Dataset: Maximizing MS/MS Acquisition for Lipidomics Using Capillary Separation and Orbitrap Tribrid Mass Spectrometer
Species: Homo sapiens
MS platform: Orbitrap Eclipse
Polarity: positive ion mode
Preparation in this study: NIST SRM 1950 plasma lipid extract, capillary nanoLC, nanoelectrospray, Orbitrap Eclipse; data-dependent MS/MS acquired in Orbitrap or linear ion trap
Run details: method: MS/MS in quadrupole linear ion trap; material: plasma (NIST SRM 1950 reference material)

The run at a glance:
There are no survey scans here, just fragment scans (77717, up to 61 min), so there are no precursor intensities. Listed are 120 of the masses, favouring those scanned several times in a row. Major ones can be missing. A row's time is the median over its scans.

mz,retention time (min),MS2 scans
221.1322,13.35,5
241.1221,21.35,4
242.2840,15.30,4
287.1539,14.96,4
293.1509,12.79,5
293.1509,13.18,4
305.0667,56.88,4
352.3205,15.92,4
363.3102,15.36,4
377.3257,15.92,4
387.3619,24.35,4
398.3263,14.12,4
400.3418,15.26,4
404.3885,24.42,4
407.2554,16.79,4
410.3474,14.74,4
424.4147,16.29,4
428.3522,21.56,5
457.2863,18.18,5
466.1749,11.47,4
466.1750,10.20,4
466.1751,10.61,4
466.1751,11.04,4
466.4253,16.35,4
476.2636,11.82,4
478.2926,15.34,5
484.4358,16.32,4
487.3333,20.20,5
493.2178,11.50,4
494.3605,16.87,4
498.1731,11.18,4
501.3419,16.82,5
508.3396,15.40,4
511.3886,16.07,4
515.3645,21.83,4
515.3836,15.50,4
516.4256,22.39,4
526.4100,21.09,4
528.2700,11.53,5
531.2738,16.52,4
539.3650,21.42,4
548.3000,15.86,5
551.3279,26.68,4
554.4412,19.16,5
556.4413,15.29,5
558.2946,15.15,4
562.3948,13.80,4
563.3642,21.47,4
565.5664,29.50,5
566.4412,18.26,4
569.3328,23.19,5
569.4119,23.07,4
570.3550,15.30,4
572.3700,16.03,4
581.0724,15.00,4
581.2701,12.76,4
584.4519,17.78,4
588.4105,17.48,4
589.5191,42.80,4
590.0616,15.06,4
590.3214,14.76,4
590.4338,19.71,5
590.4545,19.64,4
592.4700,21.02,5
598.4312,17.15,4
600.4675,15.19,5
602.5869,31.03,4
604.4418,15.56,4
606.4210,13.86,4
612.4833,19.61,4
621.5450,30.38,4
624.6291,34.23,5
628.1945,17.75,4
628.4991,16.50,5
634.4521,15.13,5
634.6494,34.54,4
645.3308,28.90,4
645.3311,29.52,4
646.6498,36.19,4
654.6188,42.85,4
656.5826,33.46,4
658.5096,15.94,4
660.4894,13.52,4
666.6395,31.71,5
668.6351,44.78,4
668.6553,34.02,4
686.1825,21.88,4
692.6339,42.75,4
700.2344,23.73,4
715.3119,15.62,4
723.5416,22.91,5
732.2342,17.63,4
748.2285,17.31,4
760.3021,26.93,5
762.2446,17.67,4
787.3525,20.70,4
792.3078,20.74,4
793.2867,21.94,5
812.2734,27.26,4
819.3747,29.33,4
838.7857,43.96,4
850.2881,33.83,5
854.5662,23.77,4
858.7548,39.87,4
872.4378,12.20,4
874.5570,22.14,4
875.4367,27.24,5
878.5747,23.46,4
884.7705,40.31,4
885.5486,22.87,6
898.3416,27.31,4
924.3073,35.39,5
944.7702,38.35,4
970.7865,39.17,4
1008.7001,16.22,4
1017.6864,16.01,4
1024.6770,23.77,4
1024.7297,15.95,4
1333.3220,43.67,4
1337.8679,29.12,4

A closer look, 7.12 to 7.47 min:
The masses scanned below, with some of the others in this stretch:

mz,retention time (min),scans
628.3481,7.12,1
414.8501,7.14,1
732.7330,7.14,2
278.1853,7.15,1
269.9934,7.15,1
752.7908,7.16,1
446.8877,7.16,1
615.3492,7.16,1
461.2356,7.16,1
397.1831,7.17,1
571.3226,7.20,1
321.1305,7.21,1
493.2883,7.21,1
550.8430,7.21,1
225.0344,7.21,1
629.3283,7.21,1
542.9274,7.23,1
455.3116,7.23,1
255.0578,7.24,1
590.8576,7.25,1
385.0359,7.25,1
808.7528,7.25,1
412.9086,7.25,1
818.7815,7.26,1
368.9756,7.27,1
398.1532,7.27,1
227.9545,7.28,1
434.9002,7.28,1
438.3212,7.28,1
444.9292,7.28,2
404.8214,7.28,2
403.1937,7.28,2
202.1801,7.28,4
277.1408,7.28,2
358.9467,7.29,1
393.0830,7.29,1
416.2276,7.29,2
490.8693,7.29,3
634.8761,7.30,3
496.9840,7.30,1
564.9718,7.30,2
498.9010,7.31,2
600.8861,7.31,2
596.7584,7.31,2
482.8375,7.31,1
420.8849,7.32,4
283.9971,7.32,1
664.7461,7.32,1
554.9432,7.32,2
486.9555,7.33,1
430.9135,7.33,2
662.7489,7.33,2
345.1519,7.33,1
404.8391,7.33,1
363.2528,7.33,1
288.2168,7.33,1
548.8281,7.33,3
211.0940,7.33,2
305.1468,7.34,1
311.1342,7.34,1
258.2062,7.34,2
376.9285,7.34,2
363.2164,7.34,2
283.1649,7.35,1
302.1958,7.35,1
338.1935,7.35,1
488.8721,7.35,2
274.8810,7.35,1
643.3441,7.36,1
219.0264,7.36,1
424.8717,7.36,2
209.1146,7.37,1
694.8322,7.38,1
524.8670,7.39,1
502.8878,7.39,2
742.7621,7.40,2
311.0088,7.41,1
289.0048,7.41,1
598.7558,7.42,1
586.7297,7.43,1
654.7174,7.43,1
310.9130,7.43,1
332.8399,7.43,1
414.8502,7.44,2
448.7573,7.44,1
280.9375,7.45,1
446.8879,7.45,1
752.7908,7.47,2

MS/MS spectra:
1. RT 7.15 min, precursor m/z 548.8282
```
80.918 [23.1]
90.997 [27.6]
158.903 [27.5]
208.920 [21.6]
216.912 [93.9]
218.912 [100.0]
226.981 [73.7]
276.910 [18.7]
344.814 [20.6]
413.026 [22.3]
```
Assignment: Reads as inorganic or metal-containing ion.

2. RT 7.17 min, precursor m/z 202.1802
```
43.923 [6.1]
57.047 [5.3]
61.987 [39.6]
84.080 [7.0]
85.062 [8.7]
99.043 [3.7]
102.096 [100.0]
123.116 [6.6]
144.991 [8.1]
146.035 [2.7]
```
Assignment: Composition C11H24NO2+; not identified further. A better scan would help confirm this. Some main peaks are unassigned, so the spectrum may be mixed.

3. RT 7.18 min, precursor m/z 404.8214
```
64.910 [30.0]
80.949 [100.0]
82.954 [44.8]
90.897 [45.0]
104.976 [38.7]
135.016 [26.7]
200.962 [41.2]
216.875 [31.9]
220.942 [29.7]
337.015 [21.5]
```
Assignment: Reads as inorganic or metal-containing ion.

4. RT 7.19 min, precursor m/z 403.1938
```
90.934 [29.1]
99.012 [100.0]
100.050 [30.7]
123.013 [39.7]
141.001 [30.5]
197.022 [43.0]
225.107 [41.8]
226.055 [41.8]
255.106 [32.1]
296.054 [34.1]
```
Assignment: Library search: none. No formula scored well.

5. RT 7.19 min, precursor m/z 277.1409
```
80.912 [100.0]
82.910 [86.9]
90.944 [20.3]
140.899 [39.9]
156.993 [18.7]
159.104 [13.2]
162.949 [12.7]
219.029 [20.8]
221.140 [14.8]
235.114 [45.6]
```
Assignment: Tentative composition C14H22NaO4+. Another ion of the same compound would help confirm this. Some main peaks are unassigned, so the spectrum may be mixed.

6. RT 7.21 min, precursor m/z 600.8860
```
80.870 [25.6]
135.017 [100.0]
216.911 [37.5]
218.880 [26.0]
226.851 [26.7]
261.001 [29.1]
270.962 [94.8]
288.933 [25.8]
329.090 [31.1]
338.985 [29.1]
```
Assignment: Reads as inorganic or metal-containing ion.

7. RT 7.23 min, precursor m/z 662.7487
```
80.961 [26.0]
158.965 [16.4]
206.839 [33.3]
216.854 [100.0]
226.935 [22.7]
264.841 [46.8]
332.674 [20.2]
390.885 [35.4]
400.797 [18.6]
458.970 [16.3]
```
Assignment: Reads as inorganic or metal-containing ion.

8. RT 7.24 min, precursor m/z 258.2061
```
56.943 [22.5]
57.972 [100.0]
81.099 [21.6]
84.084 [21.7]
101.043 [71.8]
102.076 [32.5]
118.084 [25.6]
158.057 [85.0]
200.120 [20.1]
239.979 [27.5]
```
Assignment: Tentative composition C14H28NO3+. A better scan would help confirm this. Some main peaks are unassigned, so the spectrum may be mixed.

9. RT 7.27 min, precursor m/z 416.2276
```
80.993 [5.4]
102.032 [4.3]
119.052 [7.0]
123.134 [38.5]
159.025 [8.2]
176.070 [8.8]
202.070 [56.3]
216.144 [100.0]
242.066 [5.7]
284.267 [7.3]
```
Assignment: Composition C20H34NO8+; not identified further. A better scan would help confirm this. Some main peaks are unassigned, so the spectrum may be mixed.

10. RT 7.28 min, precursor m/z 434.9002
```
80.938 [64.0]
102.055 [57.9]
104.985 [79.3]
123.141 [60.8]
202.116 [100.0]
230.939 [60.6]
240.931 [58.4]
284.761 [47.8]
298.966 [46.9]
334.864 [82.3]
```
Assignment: Reads as inorganic or metal-containing ion.

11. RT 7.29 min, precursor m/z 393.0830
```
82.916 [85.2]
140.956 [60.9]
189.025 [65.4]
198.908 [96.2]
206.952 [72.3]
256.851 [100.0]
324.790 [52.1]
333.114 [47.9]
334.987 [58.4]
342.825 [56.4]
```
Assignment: Reads as inorganic or metal-containing ion. A better scan would help confirm this.

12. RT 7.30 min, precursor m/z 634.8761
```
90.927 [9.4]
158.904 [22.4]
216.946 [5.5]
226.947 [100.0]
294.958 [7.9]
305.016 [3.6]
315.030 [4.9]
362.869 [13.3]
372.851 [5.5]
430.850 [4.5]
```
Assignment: Reads as salt cluster ion.

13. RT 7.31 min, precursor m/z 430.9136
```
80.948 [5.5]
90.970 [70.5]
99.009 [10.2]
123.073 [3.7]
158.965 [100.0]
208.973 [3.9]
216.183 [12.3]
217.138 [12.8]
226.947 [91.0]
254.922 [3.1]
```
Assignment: Reads as salt cluster ion. A better scan would help confirm this.

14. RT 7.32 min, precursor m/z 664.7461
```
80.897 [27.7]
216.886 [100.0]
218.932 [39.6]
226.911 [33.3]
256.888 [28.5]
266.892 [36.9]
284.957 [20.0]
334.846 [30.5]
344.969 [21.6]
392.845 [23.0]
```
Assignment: Reads as inorganic or metal-containing ion.

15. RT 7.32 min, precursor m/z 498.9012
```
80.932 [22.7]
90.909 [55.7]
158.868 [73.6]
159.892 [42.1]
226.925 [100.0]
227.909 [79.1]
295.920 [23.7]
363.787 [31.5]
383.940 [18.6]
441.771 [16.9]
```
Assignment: Reads as salt cluster ion.

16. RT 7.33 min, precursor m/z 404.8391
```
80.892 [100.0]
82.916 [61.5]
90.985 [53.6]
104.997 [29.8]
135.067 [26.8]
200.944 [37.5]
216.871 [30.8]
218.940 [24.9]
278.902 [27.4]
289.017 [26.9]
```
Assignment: Reads as inorganic or metal-containing ion.

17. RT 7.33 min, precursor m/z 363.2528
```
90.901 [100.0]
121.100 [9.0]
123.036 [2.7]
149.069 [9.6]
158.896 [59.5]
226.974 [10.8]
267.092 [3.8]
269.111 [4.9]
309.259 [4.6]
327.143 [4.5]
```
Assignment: Tentative composition C22H35O4+. Some main peaks are unassigned, so the spectrum may be mixed.

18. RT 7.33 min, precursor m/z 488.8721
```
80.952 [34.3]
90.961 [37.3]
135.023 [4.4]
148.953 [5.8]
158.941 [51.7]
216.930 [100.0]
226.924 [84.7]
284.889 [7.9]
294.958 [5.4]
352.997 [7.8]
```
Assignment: Reads as inorganic or metal-containing ion.

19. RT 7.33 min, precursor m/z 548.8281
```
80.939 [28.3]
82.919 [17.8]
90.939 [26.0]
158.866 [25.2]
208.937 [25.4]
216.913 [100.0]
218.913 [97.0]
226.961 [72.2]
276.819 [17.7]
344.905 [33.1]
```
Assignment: Tentative composition C12H6BrO16S2+.

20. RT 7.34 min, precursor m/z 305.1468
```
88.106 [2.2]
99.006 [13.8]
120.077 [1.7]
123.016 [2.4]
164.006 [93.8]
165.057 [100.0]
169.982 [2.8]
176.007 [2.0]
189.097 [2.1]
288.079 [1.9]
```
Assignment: Composition C14H22N2NaO4+; not identified further. A better scan would help confirm this.

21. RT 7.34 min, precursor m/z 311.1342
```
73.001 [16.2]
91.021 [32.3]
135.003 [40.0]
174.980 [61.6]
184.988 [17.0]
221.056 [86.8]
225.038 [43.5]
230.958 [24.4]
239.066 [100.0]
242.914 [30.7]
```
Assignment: Reads as siloxane background ion. A better scan would help confirm this.

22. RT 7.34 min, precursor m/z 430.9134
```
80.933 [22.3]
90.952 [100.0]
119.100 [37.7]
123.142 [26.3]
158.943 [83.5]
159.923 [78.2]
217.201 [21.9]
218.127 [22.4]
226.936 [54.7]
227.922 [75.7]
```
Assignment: Reads as salt cluster ion. A better scan would help confirm this.

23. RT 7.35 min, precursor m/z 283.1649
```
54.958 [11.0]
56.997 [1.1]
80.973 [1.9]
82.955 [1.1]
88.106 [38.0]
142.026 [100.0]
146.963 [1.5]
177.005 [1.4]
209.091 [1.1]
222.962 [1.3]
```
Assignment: Tentative composition C14H23N2O4+. A better scan would help confirm this.
Fragment ions:
  142.026: C6H6O4+•
Chance of each structure for C7H11NO2 [2M+H]+:
  1-morpholin-4-ylprop-2-en-1-one, C=CC(=O)N1CCOCC1: 24%
  other: 76%

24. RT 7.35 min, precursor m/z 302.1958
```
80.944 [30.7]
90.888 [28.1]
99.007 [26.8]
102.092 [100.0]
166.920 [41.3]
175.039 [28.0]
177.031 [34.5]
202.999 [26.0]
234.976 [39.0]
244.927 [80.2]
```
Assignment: Tentative composition C15H28NO5+. A better scan would help confirm this. Some main peaks are unassigned, so the spectrum may be mixed.

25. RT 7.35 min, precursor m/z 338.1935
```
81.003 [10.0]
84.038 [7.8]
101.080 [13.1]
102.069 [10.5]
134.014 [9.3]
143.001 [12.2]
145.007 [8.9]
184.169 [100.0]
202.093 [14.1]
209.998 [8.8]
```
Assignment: [M+Na]+ of C16H29NO5; best candidate, uncertain: COC(=O)CCC(=O)OCCN1C(C)(C)CC(O)CC1(C)C. Another ion of the same compound would help confirm this.
Fragment ions:
  184.169: C11H22NO+ (loss of C5H7NaO4)

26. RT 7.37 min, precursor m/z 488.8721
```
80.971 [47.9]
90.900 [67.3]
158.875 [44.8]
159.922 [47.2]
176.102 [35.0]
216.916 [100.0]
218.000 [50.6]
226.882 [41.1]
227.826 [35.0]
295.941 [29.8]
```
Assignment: Reads as inorganic or metal-containing ion.

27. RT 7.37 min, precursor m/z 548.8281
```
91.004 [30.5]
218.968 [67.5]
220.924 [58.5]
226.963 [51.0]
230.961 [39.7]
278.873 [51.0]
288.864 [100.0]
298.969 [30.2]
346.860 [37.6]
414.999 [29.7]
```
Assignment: Reads as inorganic or metal-containing ion.

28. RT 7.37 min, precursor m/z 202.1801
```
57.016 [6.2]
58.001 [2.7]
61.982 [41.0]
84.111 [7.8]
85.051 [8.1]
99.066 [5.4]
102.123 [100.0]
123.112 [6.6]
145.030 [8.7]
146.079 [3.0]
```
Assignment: Tentative composition C11H24NO2+. Some main peaks are unassigned, so the spectrum may be mixed.

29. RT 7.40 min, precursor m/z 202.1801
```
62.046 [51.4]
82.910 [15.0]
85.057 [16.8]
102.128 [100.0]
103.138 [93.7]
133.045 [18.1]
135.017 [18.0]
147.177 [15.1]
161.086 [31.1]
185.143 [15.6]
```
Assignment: Ion C11H24NO2+, likely [M+H]+ of C11H23NO2; structure open. Some main peaks are unassigned, so the spectrum may be mixed.

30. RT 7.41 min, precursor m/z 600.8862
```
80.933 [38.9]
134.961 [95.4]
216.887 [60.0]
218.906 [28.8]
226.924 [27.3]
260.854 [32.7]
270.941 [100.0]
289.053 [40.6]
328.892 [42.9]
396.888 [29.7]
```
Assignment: Reads as inorganic or metal-containing ion.

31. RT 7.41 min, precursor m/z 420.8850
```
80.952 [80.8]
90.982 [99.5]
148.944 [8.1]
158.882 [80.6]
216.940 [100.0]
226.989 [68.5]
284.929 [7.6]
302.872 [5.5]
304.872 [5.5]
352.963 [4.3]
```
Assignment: Reads as inorganic or metal-containing ion.

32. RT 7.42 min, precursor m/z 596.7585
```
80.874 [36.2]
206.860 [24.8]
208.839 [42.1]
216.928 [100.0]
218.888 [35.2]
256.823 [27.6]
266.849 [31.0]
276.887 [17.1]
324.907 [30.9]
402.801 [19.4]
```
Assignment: Reads as inorganic or metal-containing ion.

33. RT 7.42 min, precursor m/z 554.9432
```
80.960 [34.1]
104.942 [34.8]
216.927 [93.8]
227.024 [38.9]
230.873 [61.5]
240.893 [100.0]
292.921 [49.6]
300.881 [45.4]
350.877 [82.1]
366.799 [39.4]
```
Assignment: Reads as inorganic or metal-containing ion.

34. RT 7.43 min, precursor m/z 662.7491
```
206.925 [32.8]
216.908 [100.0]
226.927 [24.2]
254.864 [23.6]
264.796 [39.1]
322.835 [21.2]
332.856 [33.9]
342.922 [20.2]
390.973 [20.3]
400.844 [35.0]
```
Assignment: Reads as inorganic or metal-containing ion.

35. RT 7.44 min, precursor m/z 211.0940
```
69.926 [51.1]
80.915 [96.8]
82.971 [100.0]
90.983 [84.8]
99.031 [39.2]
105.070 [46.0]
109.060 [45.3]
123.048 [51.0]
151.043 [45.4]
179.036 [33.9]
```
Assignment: Tentative composition C9H16NaO4+. Some main peaks are unassigned, so the spectrum may be mixed.

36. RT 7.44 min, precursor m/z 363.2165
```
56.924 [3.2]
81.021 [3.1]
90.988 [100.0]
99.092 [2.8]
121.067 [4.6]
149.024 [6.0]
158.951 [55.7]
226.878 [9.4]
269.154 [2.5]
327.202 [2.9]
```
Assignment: Tentative composition C21H31O5+. Some main peaks are unassigned, so the spectrum may be mixed.

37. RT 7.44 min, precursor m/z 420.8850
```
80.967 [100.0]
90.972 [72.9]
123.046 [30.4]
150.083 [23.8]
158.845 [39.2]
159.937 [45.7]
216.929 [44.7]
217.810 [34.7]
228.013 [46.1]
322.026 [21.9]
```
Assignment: Reads as inorganic or metal-containing ion. A better scan would help confirm this.

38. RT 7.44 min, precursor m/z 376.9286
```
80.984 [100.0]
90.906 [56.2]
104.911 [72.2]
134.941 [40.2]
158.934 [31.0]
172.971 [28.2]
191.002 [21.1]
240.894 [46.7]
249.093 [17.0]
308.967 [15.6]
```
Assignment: Reads as inorganic or metal-containing ion.

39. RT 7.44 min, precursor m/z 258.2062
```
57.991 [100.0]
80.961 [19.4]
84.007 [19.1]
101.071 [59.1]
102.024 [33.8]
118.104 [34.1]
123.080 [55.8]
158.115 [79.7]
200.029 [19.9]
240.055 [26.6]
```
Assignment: Tentative composition C14H28NO3+.

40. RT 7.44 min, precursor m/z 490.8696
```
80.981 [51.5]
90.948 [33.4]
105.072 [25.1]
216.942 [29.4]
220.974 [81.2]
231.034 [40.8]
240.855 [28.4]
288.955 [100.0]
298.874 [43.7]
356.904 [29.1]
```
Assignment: Reads as inorganic or metal-containing ion.

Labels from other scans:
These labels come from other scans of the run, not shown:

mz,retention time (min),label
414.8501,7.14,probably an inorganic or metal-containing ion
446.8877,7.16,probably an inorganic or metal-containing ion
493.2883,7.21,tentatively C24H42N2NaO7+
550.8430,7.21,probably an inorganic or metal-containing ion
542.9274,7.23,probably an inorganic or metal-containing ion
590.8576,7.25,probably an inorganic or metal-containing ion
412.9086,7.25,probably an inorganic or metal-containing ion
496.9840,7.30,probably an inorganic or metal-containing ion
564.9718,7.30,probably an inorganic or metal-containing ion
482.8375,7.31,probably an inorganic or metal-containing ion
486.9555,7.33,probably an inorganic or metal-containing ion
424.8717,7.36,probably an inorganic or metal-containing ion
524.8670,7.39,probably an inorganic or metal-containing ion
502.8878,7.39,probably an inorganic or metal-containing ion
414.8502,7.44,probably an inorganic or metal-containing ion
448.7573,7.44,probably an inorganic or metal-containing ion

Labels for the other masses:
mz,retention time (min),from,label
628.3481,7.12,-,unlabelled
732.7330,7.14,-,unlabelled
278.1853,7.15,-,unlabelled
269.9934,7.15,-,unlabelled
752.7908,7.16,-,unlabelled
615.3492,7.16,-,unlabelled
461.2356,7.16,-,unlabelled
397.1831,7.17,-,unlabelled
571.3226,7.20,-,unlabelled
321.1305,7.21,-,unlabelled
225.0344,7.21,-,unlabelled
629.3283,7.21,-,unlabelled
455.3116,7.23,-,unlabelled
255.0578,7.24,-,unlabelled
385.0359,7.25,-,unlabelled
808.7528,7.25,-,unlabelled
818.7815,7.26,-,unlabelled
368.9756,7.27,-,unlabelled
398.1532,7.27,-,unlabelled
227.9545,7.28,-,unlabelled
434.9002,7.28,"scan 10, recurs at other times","probably an inorganic or metal-containing ion (perhaps background, or a peak's tail)"
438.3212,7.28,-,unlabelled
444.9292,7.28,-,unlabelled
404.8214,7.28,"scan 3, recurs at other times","probably an inorganic or metal-containing ion (perhaps background, or a peak's tail)"
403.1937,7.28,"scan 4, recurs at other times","unlabelled (perhaps background, or a peak's tail)"
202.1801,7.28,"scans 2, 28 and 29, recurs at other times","probably C11H23NO2 [M+H]+ (the spectrum may be mixed) (perhaps background, or a peak's tail)"
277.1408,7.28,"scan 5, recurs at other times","tentatively C14H22NaO4+ (the spectrum may be mixed) (perhaps background, or a peak's tail)"
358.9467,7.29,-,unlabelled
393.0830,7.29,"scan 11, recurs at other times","probably an inorganic or metal-containing ion (perhaps background, or a peak's tail)"
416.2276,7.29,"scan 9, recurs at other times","probably C20H34NO8+ (the spectrum may be mixed) (perhaps background, or a peak's tail)"
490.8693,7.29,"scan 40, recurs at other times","probably an inorganic or metal-containing ion (perhaps background, or a peak's tail)"
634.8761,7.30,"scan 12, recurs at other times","probably a salt cluster ion (perhaps background, or a peak's tail)"
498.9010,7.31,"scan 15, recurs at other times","probably a salt cluster ion (perhaps background, or a peak's tail)"
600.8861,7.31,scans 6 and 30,probably an inorganic or metal-containing ion
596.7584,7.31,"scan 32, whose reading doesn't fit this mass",unlabelled
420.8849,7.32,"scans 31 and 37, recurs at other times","probably an inorganic or metal-containing ion (perhaps background, or a peak's tail)"
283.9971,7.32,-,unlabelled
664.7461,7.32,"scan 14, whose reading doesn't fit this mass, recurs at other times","unlabelled (perhaps background, or a peak's tail)"
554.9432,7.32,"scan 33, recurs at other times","probably an inorganic or metal-containing ion (perhaps background, or a peak's tail)"
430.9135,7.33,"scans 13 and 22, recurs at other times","probably a salt cluster ion (perhaps background, or a peak's tail)"
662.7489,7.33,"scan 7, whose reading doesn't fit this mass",unlabelled
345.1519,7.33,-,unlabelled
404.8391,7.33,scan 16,probably an inorganic or metal-containing ion
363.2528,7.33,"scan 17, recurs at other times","tentatively C22H35O4+ (the spectrum may be mixed) (perhaps background, or a peak's tail)"
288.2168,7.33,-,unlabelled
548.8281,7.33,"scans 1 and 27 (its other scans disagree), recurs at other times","probably an inorganic or metal-containing ion (perhaps background, or a peak's tail)"
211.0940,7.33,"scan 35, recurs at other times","tentatively C9H16NaO4+ (the spectrum may be mixed) (perhaps background, or a peak's tail)"
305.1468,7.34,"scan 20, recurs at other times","probably C14H22N2NaO4+ (perhaps background, or a peak's tail)"
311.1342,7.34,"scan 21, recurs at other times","probably a siloxane background ion (perhaps background, or a peak's tail)"
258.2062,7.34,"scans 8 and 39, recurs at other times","tentatively C14H28NO3+ (the spectrum may be mixed) (perhaps background, or a peak's tail)"
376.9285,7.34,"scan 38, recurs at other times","probably an inorganic or metal-containing ion (perhaps background, or a peak's tail)"
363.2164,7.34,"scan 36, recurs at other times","tentatively C21H31O5+ (the spectrum may be mixed) (perhaps background, or a peak's tail)"
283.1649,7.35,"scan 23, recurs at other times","tentatively C14H23N2O4+ (perhaps background, or a peak's tail)"
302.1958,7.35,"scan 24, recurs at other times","tentatively C15H28NO5+ (the spectrum may be mixed) (perhaps background, or a peak's tail)"
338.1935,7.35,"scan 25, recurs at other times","tentatively COC(=O)CCC(=O)OCCN1C(C)(C)CC(O)CC1(C)C, C16H29NO5 [M+Na]+, usually a lab contaminant (perhaps background, or a peak's tail)"
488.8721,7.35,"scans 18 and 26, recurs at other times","probably an inorganic or metal-containing ion (perhaps background, or a peak's tail)"
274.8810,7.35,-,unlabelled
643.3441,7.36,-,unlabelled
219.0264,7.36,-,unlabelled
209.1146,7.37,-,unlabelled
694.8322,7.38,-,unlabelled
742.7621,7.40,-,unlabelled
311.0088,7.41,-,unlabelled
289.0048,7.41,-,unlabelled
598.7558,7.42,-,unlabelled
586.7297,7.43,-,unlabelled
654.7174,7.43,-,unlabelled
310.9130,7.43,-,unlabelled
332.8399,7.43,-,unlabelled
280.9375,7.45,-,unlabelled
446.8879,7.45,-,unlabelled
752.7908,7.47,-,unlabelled